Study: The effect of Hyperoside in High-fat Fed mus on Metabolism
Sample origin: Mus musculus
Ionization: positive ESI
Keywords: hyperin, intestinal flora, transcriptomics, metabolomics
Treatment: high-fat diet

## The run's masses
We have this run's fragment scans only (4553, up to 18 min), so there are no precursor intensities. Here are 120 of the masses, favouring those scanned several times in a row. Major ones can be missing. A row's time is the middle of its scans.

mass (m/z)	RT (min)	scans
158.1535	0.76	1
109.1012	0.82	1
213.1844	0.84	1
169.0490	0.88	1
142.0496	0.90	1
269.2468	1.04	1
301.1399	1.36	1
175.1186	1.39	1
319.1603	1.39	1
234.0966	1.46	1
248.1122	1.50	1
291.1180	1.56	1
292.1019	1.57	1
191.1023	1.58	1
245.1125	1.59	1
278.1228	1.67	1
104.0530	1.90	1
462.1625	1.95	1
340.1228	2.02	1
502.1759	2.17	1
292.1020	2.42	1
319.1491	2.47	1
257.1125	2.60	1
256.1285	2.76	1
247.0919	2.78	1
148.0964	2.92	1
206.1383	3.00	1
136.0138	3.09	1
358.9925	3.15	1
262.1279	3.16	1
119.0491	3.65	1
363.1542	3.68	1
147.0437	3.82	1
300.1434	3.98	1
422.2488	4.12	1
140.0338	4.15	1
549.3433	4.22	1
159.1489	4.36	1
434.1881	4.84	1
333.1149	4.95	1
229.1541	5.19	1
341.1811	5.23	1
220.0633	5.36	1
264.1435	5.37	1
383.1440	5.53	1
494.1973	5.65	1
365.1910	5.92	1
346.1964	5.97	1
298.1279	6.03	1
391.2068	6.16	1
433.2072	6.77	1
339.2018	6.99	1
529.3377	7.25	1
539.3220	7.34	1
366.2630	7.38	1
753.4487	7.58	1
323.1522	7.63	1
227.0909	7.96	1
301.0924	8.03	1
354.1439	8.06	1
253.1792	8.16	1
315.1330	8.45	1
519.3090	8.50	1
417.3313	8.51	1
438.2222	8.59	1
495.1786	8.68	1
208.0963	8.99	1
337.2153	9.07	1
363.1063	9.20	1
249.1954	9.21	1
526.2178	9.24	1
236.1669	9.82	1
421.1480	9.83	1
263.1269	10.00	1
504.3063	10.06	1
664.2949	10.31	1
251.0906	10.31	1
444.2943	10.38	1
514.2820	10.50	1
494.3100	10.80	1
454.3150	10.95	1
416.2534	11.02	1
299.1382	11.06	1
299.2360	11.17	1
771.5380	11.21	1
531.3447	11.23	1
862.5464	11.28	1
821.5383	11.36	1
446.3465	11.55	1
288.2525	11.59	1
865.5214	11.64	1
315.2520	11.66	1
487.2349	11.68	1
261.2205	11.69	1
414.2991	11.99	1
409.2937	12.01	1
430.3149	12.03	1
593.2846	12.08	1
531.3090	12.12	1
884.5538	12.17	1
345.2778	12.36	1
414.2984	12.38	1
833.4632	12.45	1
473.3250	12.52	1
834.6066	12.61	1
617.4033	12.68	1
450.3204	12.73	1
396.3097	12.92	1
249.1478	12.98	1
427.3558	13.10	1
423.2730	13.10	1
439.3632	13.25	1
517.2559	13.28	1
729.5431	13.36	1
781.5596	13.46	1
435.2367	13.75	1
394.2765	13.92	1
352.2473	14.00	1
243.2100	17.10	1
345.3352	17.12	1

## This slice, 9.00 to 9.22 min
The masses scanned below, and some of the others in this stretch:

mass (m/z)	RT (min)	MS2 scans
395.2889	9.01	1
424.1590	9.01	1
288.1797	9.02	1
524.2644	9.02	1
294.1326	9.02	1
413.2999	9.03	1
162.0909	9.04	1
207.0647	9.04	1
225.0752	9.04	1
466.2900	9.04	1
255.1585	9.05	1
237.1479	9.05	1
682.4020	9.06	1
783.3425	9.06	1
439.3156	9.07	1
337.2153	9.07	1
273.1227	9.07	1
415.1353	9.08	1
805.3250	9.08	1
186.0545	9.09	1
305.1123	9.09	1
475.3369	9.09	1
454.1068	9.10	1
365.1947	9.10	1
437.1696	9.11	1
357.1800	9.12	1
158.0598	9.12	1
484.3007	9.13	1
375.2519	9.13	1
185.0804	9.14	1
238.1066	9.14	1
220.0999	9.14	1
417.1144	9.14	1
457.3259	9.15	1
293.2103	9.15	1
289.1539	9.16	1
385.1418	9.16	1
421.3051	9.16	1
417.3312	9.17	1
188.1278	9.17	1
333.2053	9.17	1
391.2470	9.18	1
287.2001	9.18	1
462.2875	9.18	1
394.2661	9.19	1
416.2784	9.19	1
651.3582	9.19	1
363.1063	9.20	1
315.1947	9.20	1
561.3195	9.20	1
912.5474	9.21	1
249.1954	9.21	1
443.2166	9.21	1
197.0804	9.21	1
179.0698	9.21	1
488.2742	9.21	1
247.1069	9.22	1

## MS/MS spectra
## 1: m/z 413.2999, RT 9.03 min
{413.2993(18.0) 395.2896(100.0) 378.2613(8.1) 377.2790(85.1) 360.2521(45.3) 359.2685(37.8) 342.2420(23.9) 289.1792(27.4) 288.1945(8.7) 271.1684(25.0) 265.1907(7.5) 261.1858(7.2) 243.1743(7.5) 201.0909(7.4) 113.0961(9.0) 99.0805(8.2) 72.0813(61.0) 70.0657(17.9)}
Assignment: C22H41N2O5+; most likely C22H40N2O5 as [M+H]+. No structure assigned. Estimated probability 0.91.
Fragment ions: 413.2993 C22H41N2O5+ (precursor); 395.2896 C22H39N2O4+ loss of H2O; 377.2790 C22H37N2O3+ loss of 2 H2O; 360.2521 C22H34NO3+ loss of 2 H2O + NH3; 359.2685 C22H35N2O2+ loss of 3 H2O; 342.2420 C22H32NO2+; 265.1907 C15H25N2O2+; 201.0909 C13H13O2+; 113.0961 C7H13O+; 99.0805 C6H11O+; 72.0813 C4H10N+; 70.0657 C4H8N+

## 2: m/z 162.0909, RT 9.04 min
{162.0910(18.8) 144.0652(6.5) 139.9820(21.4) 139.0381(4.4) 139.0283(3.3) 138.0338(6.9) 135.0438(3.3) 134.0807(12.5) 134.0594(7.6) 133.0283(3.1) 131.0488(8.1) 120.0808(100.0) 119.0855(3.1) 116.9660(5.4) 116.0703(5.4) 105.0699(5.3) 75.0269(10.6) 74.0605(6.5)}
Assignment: The ion is C10H12NO+. May be an in-source fragment. Estimated probability 1.00.
Fragment ions: 162.0910 C10H12NO+ (precursor); 134.0594 C8H8NO+ loss of C2H4; 131.0488 C9H7O+ loss of CH5N; 120.0808 C8H10N+ loss of C2H2O; 105.0699 C8H9+ loss of C2H3NO; 74.0605 C3H8NO+ loss of C7H4

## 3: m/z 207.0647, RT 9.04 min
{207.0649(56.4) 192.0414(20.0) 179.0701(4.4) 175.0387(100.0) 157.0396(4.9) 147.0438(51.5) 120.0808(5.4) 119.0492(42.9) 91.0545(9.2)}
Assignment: The ion is C11H11O4+. Estimated probability 1.00.
Fragment ions: 207.0649 C11H11O4+ (precursor); 192.0414 C10H8O4+•; 179.0701 C10H11O3+ loss of CO; 175.0387 C10H7O3+ loss of CH4O; 147.0438 C9H7O2+ loss of C2H4O2; 119.0492 C8H7O+ loss of C3H4O3; 91.0545 C7H7+

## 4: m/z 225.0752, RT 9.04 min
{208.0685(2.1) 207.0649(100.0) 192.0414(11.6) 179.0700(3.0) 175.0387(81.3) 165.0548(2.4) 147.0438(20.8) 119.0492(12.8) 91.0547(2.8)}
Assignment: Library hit: Sinapic acid; C11H12O5; [M+H]+; COc1cc(C=CC(=O)O)cc(OC)c1O.
Fragment ions: 207.0649 C11H11O4+ loss of H2O; 192.0414 C10H8O4+•; 179.0700 C10H11O3+ loss of CH2O2; 175.0387 C10H7O3+; 147.0438 C9H7O2+ coumaroyl acylium; 119.0492 C8H7O+; 91.0547 C7H7+ benzyl/tropylium

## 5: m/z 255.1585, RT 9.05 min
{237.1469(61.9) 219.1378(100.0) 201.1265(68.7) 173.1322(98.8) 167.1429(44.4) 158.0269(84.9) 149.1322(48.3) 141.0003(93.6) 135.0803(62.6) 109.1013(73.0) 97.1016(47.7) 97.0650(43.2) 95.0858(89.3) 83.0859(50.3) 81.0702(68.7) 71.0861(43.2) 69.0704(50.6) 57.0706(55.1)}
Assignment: The ion is C14H23O4+. Estimated probability 1.00.
Fragment ions: 219.1378 C14H19O2+ loss of 2 H2O; 201.1265 C14H17O+ loss of 3 H2O; 173.1322 C13H17+; 167.1429 C11H19O+ loss of C3H4O3; 149.1322 C11H17+; 135.0803 C9H11O+; 109.1013 C8H13+; 97.1016 C7H13+; 97.0650 C6H9O+; 95.0858 C7H11+; 83.0859 C6H11+; 81.0702 C6H9+; 71.0861 C5H11+; 69.0704 C5H9+; 57.0706 C4H9+

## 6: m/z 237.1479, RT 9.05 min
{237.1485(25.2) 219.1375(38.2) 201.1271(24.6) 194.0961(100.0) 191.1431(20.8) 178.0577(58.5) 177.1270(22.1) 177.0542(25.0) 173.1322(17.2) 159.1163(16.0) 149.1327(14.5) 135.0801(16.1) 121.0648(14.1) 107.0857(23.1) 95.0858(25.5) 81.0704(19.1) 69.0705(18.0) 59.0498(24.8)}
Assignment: The ion is C14H21O3+. Estimated probability 0.99.
Fragment ions: 237.1485 C14H21O3+ (precursor); 219.1375 C14H19O2+ loss of H2O; 201.1271 C14H17O+ loss of 2 H2O; 191.1431 C13H19O+ loss of CH2O2; 177.1270 C12H17O+ loss of C2H4O2; 173.1322 C13H17+ loss of CH2O2 + H2O; 159.1163 C12H15+ loss of C2H6O3; 149.1327 C11H17+ loss of C3H4O3; 135.0801 C9H11O+; 121.0648 C8H9O+; 107.0857 C8H11+; 95.0858 C7H11+; 81.0704 C6H9+; 69.0705 C5H9+; 59.0498 C3H7O+

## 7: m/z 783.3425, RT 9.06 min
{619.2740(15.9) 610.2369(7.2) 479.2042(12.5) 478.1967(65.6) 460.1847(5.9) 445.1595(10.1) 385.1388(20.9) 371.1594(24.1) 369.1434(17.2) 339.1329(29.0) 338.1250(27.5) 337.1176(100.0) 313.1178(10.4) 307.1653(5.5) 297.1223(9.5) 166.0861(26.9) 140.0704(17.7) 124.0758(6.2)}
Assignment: Fragments with one fitting formula: 140.0704 C7H10NO2+, 124.0758 C7H10NO+.

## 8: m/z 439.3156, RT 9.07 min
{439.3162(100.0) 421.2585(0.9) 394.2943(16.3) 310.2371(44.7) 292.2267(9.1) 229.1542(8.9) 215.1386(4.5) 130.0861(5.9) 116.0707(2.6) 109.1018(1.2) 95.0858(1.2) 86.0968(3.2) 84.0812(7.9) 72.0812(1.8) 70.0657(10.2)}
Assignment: Formula only (level 4): ion C24H43N2O5+; adduct uncertain.
Fragment ions: 439.3162 C24H43N2O5+ (precursor); 394.2943 C23H40NO4+ loss of CH3NO; 310.2371 C18H32NO3+; 292.2267 C18H30NO2+; 229.1542 C11H21N2O3+; 215.1386 C10H19N2O3+; 130.0861 C6H12NO2+; 116.0707 C5H10NO2+; 86.0968 C5H12N+; 84.0812 C5H10N+; 72.0812 C4H10N+; 70.0657 C4H8N+

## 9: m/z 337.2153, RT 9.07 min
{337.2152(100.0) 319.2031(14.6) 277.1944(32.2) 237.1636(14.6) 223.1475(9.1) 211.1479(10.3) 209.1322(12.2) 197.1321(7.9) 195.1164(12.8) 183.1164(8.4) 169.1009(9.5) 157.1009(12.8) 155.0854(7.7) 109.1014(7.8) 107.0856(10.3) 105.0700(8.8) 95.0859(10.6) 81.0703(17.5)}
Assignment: Mass differences fit C2H4O2 to 277.1944. Fragments with one fitting formula: 169.1009 C13H13+, 157.1009 C12H13+, 155.0854 C12H11+, 109.1014 C8H13+, 107.0856 C8H11+, 105.0700 C8H9+, 95.0859 C7H11+, 81.0703 C6H9+.

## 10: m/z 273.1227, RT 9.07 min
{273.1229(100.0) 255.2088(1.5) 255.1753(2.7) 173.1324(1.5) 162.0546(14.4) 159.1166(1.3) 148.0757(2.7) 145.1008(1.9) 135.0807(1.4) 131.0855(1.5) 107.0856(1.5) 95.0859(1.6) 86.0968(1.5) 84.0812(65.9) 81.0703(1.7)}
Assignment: Ion formula probably C15H17N2O3+. Estimated probability 0.64.
Ranked candidates for C15H16N2O3 [M+H]+: N-(2-oxochromen-6-yl)piperidine-2-carboxamide, O=C(Nc1ccc2oc(=O)ccc2c1)C1CCCCN1 (0.07); 1-oxo-2-[(3S)-2-oxoazepan-3-yl]-3H-isoindole-4-carbaldehyde, O=Cc1cccc2c1CN(C1CCCCNC1=O)C2=O (0.04); 4-methyl-2-[(3S)-2-oxoazepan-3-yl]isoindole-1,3-dione, Cc1cccc2c1C(=O)N(C1CCCCNC1=O)C2=O (0.03); not listed (0.86)
Fragment ions: 273.1229 C15H17N2O3+ (precursor); 162.0546 C9H8NO2+; 148.0757 C9H10NO+; 84.0812 C5H10N+

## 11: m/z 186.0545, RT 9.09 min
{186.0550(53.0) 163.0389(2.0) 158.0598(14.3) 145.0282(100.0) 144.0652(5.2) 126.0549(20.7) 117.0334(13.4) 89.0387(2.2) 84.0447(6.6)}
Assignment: The ion is C11H8NO2+. Estimated probability 1.00.
Fragment ions: 186.0550 C11H8NO2+ (precursor); 158.0598 C10H8NO+ loss of CO; 145.0282 C9H5O2+ loss of C2H3N; 117.0334 C8H5O+ loss of C3H3NO

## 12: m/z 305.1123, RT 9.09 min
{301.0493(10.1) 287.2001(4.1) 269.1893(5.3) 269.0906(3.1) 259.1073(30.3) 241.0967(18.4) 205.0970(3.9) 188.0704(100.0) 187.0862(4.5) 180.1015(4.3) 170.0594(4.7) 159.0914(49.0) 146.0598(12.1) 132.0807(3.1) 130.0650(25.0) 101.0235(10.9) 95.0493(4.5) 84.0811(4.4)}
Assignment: Putatively 2-(3-carboxypropanoylamino)-3-indol-3-ylpropanoic acid (C15H16N2O5, [M+H]+): O=C(O)CCC(O)=NC(Cc1c[nH]c2ccccc12)C(=O)O.
Fragment ions: 259.1073 C14H15N2O3+ loss of CH2O2; 241.0967 C14H13N2O2+ loss of CH2O2 + H2O; 205.0970 C11H13N2O2+; 188.0704 C11H10NO2+ from *C(Cc1c[nH]c2ccccc12)C(=O)O; 187.0862 C11H11N2O+; 170.0594 C11H8NO+; 159.0914 C10H11N2+ tryptophan immonium; 146.0598 C9H8NO+; 132.0807 C9H10N+ from *Cc1c[nH]c2ccccc12; 130.0650 C9H8N+ indolylmethyl (quinolinium); 101.0235 C4H5O3+

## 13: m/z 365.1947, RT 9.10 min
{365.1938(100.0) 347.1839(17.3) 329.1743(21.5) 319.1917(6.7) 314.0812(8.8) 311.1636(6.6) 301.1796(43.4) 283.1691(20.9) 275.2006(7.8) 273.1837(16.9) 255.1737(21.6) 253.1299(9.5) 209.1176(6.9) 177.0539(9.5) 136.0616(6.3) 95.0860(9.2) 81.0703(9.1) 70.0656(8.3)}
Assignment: Formula only (level 4): C20H28O6, [M+H]+.
Fragment ions: 365.1938 C20H29O6+ (precursor); 329.1743 C20H25O4+ loss of 2 H2O; 311.1636 C20H23O3+ loss of 3 H2O; 301.1796 C19H25O3+ loss of CH2O2 + H2O; 283.1691 C19H23O2+; 275.2006 C18H27O2+ loss of C2H2O4; 255.1737 C18H23O+; 209.1176 C12H17O3+; 177.0539 C10H9O3+; 95.0860 C7H11+; 81.0703 C6H9+

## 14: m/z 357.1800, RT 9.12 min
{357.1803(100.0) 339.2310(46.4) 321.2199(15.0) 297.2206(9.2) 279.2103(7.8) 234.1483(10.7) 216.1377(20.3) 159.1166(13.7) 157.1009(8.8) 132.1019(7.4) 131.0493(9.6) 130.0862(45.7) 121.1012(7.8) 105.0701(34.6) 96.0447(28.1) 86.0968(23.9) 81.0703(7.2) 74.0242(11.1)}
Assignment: Fragments with one fitting formula: 159.1166 C12H15+, 157.1009 C12H13+, 132.1019 C6H14NO2+, 130.0862 C6H12NO2+, 121.1012 C9H13+, 105.0701 C8H9+, 96.0447 C5H6NO+, 86.0968 C5H12N+, 81.0703 C6H9+. Possible markers: 86.0968 (leucine or isoleucine immonium).

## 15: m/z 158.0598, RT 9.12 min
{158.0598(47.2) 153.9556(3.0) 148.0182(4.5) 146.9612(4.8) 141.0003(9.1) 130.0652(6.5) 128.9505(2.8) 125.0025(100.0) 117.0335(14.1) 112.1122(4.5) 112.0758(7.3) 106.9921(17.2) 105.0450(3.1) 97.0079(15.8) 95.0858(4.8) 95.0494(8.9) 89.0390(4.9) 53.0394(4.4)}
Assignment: The ion is C10H8NO+. May be an in-source fragment. Much of the strong signal is not assigned to this ion.

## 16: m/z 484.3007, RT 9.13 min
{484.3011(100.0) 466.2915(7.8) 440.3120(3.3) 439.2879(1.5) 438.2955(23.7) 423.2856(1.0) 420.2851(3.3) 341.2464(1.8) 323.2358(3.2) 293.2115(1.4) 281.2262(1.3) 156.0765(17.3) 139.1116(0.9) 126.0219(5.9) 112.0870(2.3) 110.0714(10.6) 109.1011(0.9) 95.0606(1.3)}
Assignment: C24H42N3O7+ fits the precursor's mass; [M+H]+ of C24H41N3O7. Structure not assigned.
Fragment ions: 484.3011 C24H42N3O7+ (precursor); 466.2915 C24H40N3O6+ loss of H2O; 440.3120 C23H42N3O5+ loss of CO2; 438.2955 C23H40N3O5+ loss of CH2O2; 423.2856 C23H39N2O5+ loss of CH3NO2; 420.2851 C23H38N3O4+ loss of CH2O2 + H2O; 341.2464 C23H33O2+; 323.2358 C23H31O+; 293.2115 C18H29O3+; 281.2262 C21H29+; 156.0765 C6H10N3O2+; 112.0870 C5H10N3+; 110.0714 C5H8N3+; 95.0606 C5H7N2+

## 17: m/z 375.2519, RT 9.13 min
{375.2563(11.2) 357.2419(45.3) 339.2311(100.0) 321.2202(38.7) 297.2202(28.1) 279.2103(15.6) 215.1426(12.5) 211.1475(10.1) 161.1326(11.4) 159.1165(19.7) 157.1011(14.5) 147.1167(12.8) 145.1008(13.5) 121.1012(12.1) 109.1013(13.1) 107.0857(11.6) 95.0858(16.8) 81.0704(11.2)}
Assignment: The ion is C23H35O4+. Estimated probability 0.99. Class: Steroids and steroid derivatives.
Fragment ions: 375.2563 C23H35O4+ (precursor); 357.2419 C23H33O3+ loss of H2O; 339.2311 C23H31O2+ loss of 2 H2O; 321.2202 C23H29O+ loss of 3 H2O; 297.2202 C21H29O+ loss of C2H6O3; 279.2103 C21H27+; 215.1426 C15H19O+; 211.1475 C16H19+; 161.1326 C12H17+; 159.1165 C12H15+; 157.1011 C12H13+; 147.1167 C11H15+; 145.1008 C11H13+; 121.1012 C9H13+; 109.1013 C8H13+; 107.0857 C8H11+; 95.0858 C7H11+; 81.0704 C6H9+

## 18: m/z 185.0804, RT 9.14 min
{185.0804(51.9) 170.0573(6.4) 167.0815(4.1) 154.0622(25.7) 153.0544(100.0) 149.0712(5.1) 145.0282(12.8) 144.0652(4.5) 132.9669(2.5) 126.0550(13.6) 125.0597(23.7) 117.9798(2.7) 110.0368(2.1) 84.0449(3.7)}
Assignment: [M+H]+ of C9H12O4; probably 3,4,5-Trimethoxyphenol, COc1cc(O)cc(OC)c1OC or a near isomer. Estimated probability 0.77.
Ranked candidates for C9H12O4 [M+H]+: 3,4,5-Trimethoxyphenol, COc1cc(O)cc(OC)c1OC (0.34); 2,4,5-trimethoxyphenol, COc1cc(OC)c(OC)cc1O (0.15); 2,3,5-trimethoxyphenol, COc1cc(O)c(OC)c(OC)c1 (0.04); 2,4,6-Trimethoxyphenol, COc1cc(OC)c(O)c(OC)c1 (0.04); not listed (0.43)
Fragment ions: 185.0804 C9H13O4+ (precursor); 154.0622 C8H10O3+•; 153.0544 C8H9O3+ loss of CH4O; 125.0597 C7H9O2+ loss of C2H4O2

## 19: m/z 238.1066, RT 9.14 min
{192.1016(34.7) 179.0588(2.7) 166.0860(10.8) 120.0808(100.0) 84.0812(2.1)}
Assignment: [M+H]+ of C12H15NO4; best candidate, uncertain: N-lactoyl-phenylalanine, CC(O)C(=O)NC(Cc1ccccc1)C(=O)O. Estimated probability 0.59.
Ranked candidates for C12H15NO4 [M+H]+: N-lactoyl-phenylalanine, CC(O)C(=O)NC(Cc1ccccc1)C(=O)O (0.59); 3-hydroxypropionyl phenylalanine, O=C(CCO)NC(Cc1ccccc1)C(=O)O (0.07); not listed (0.34)
Fragment ions: 192.1016 C11H14NO2+ loss of CH2O2; 166.0860 C9H12NO2+ loss of C3H4O2; 120.0808 C8H10N+

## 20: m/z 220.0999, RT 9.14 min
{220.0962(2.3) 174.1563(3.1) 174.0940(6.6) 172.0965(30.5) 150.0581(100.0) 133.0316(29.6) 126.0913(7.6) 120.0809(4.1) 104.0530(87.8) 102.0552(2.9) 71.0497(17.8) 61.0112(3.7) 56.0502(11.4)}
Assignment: Level 2: Met-C4:0 | C9H17NO3S | [M+H]+ | CCCC(=O)NC(CCSC)C(=O)O.
Fragment ions: 174.0940 C8H16NOS+ loss of CH2O2; 172.0965 C8H14NO3+ loss of CH4S; 150.0581 C5H12NO2S+ from *NC(CCSC)C(=O)O; 133.0316 C5H9O2S+ from *C(CCSC)C(=O)O; 126.0913 C7H12NO+ loss of C2H6O2S; 104.0530 C4H10NS+; 102.0552 C4H8NO2+; 71.0497 C4H7O+ from *C(=O)CCC; 61.0112 C2H5S+; 56.0502 C3H6N+

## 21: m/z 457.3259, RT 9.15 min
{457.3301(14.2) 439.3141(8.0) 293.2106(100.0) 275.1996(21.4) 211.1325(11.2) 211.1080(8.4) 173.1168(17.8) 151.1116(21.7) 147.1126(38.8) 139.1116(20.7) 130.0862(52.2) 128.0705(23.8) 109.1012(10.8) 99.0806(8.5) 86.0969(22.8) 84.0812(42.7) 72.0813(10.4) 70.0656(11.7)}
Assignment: Formula C24H44N2O6 ([M+H]+), rings plus double bonds: 4. No structure assigned.
Fragment ions: 457.3301 C24H45N2O6+ (precursor); 293.2106 C18H29O3+; 211.1325 C12H19O3+; 211.1080 C10H15N2O3+; 173.1168 C9H17O3+; 151.1116 C10H15O+; 147.1126 C6H15N2O2+; 139.1116 C9H15O+; 130.0862 C6H12NO2+; 128.0705 C6H10NO2+; 109.1012 C8H13+; 99.0806 C6H11O+; 86.0969 C5H12N+; 84.0812 C5H10N+; 72.0813 C4H10N+; 70.0656 C4H8N+

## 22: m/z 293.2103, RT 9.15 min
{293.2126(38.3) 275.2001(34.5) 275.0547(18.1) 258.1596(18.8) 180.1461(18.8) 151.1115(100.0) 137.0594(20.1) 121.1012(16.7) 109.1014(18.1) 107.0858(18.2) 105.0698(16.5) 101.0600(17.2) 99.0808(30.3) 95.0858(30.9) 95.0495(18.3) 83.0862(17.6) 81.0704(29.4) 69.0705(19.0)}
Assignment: The ion is C18H29O3+. Estimated probability 1.00.
Fragment ions: 293.2126 C18H29O3+ (precursor); 275.2001 C18H27O2+ loss of H2O; 151.1115 C10H15O+; 137.0594 C8H9O2+; 121.1012 C9H13+; 109.1014 C8H13+; 107.0858 C8H11+; 105.0698 C8H9+; 101.0600 C5H9O2+; 99.0808 C6H11O+; 95.0858 C7H11+; 95.0495 C6H7O+; 83.0862 C6H11+; 81.0704 C6H9+; 69.0705 C5H9+

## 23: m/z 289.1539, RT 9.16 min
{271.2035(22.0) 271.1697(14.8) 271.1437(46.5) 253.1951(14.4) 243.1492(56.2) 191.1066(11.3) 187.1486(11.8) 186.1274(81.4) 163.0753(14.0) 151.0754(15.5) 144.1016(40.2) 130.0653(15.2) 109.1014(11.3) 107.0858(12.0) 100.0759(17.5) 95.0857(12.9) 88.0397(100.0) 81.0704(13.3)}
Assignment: C16H21N2O3+; most likely C16H20N2O3 as [M+H]+. No structure assigned. Estimated probability 0.94.
Fragment ions: 271.1437 C16H19N2O2+ loss of H2O; 243.1492 C15H19N2O+ loss of CH2O2; 191.1066 C12H15O2+ loss of C4H6N2O; 187.1486 C14H19+; 186.1274 C13H16N+; 163.0753 C10H11O2+; 151.0754 C9H11O2+; 144.1016 C7H14NO2+; 130.0653 C9H8N+; 109.1014 C8H13+; 107.0858 C8H11+; 100.0759 C5H10NO+; 95.0857 C7H11+; 88.0397 C3H6NO2+; 81.0704 C6H9+

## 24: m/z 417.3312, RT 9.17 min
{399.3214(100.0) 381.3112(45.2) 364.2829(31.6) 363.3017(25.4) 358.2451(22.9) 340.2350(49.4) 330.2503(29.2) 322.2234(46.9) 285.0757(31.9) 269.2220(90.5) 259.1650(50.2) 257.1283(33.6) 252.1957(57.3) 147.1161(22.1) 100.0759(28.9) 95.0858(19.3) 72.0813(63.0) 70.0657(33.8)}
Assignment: Ion formula probably C22H45N2O5+. Estimated probability 0.55.
Fragment ions: 399.3214 C22H43N2O4+ loss of H2O; 381.3112 C22H41N2O3+ loss of 2 H2O; 269.2220 C15H29N2O2+; 259.1650 C12H23N2O4+; 147.1161 C11H15+; 100.0759 C5H10NO+; 95.0858 C7H11+; 72.0813 C4H10N+; 70.0657 C4H8N+

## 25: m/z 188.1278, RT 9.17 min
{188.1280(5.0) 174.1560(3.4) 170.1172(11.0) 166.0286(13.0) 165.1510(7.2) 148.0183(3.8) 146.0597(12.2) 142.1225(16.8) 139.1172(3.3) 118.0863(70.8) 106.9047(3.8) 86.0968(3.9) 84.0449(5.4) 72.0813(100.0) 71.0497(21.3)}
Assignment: C9H18NO3+; most likely C9H17NO3 as [M+H]+. No structure assigned. Estimated probability 0.95.
Ranked candidates for C9H17NO3 [M+H]+: 2-(butanoylamino)pentanoic acid, CCCC(=O)NC(CCC)C(=O)O (0.06); 3-methyl-2-(2-methylpropanoylamino)butanoic acid, CC(C)C(=O)NC(C(=O)O)C(C)C (0.06); Val-C4:0, CCCC(=O)NC(C(=O)O)C(C)C (in silico) (0.04); not listed (0.84)
Fragment ions: 188.1280 C9H18NO3+ (precursor); 170.1172 C9H16NO2+ loss of H2O; 142.1225 C8H16NO+ loss of CH2O2; 118.0863 C5H12NO2+ loss of C4H6O; 84.0449 C4H6NO+; 72.0813 C4H10N+; 71.0497 C4H7O+

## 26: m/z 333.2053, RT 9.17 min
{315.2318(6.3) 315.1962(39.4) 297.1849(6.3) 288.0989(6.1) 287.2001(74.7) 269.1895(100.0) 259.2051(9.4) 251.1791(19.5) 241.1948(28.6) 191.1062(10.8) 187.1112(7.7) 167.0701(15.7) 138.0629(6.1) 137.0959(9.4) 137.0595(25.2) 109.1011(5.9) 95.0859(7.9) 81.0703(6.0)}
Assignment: The ion is C20H29O4+. Estimated probability 1.00.
Fragment ions: 315.1962 C20H27O3+ loss of H2O; 297.1849 C20H25O2+ loss of 2 H2O; 287.2001 C19H27O2+ loss of CH2O2; 269.1895 C19H25O+ loss of CH2O2 + H2O; 259.2051 C18H27O+ loss of C2H2O3; 251.1791 C19H23+; 241.1948 C18H25+ loss of C2H4O4; 191.1062 C12H15O2+; 187.1112 C13H15O+; 167.0701 C9H11O3+; 137.0959 C9H13O+; 137.0595 C8H9O2+; 109.1011 C8H13+; 95.0859 C7H11+; 81.0703 C6H9+

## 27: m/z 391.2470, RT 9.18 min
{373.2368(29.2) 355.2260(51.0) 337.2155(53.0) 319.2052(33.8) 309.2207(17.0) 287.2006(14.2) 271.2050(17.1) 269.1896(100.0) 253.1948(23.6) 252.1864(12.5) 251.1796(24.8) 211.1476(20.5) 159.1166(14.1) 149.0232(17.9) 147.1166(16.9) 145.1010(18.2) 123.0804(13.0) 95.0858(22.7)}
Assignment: The ion is C23H35O5+. Estimated probability 0.97.
Fragment ions: 373.2368 C23H33O4+ loss of H2O; 355.2260 C23H31O3+ loss of 2 H2O; 337.2155 C23H29O2+ loss of 3 H2O; 319.2052 C23H27O+; 309.2207 C22H29O+; 287.2006 C19H27O2+; 271.2050 C19H27O+; 269.1896 C19H25O+; 253.1948 C19H25+; 252.1864 C19H24+•; 211.1476 C16H19+; 159.1166 C12H15+; 149.0232 C8H5O3+; 147.1166 C11H15+; 145.1010 C11H13+; 123.0804 C8H11O+; 95.0858 C7H11+

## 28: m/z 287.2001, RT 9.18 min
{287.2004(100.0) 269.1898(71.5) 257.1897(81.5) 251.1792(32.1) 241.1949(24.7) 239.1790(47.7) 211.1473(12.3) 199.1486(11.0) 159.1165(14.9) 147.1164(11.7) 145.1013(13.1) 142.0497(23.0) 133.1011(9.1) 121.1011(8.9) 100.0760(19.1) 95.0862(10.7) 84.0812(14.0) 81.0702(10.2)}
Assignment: Precursor ion composition C19H27O2+; no structure assigned.
Fragment ions: 287.2004 C19H27O2+ (precursor); 269.1898 C19H25O+ loss of H2O; 257.1897 C18H25O+ loss of CH2O; 251.1792 C19H23+ loss of 2 H2O; 241.1949 C18H25+ loss of CH2O2; 239.1790 C18H23+ loss of CH4O2; 211.1473 C16H19+ loss of C3H8O2; 199.1486 C15H19+ loss of C4H8O2; 159.1165 C12H15+; 147.1164 C11H15+; 145.1013 C11H13+; 133.1011 C10H13+; 121.1011 C9H13+; 95.0862 C7H11+; 81.0702 C6H9+

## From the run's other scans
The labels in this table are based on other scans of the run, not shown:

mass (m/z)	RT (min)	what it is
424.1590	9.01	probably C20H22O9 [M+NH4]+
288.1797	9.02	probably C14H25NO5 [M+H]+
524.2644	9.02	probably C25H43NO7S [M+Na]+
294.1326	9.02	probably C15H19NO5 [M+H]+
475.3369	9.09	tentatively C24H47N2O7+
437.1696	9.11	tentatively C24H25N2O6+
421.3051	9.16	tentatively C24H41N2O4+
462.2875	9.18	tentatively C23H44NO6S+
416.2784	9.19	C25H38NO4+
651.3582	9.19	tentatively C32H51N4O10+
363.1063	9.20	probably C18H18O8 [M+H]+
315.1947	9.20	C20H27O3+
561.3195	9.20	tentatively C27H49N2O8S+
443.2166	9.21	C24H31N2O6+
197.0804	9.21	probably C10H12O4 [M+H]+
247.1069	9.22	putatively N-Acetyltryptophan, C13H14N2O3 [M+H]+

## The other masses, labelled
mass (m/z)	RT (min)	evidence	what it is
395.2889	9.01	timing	probably [M+H-H2O]+ of the molecule that gives 413.2999 (C22H40N2O5)
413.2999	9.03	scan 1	probably C22H40N2O5 [M+H]+
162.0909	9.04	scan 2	C10H12NO+
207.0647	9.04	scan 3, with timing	probably [M+H-H2O]+ of the molecule that gives 225.0752 (putatively Sinapic acid)
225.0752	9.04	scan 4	putatively Sinapic acid, C11H12O5 [M+H]+
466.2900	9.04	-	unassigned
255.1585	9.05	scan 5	C14H23O4+
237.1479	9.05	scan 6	C14H21O3+
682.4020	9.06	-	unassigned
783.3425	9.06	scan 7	unassigned
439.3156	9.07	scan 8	C24H43N2O5+
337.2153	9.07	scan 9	unassigned
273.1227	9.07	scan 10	tentatively C15H17N2O3+
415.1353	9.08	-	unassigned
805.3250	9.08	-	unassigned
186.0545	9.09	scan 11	C11H8NO2+
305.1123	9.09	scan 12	putatively 2-(3-carboxypropanoylamino)-3-indol-3-ylpropanoic acid, C15H16N2O5 [M+H]+
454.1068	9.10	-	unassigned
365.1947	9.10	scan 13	probably C20H28O6 [M+H]+
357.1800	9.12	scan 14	unassigned
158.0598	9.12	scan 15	probably C10H8NO+ (the spectrum may be mixed)
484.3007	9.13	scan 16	probably C24H41N3O7 [M+H]+
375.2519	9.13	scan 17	C23H35O4+
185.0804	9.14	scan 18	likely 3,4,5-Trimethoxyphenol or an isomer, C9H12O4 [M+H]+
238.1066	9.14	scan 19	tentatively N-lactoyl-phenylalanine, C12H15NO4 [M+H]+
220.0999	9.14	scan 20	putatively Met-C4:0, C9H17NO3S [M+H]+
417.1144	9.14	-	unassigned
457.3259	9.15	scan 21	probably C24H44N2O6 [M+H]+
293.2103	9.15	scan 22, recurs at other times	C18H29O3+ (perhaps background, or a peak's tail)
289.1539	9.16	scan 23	probably C16H20N2O3 [M+H]+
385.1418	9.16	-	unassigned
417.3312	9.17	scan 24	tentatively C22H45N2O5+
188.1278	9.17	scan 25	probably C9H17NO3 [M+H]+
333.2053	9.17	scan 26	C20H29O4+
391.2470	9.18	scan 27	C23H35O5+
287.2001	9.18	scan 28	C19H27O2+
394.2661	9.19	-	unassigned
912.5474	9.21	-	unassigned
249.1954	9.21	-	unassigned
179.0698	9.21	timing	probably [M+H-H2O]+ of the molecule that gives 197.0804 (C10H12O4)
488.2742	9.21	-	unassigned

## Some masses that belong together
- At 9.03 min, 2 masses probably come from one molecule, C22H40N2O5: 413.2999 [M+H]+ and 395.2889 [M+H-H2O]+.
- At 9.04 min, 2 masses probably come from one molecule, putatively Sinapic acid (C11H12O5): 225.0752 [M+H]+ and 207.0647 [M+H-H2O]+.
- At 9.21 min, 2 masses probably come from one molecule, C10H12O4: 197.0804 [M+H]+ and 179.0698 [M+H-H2O]+.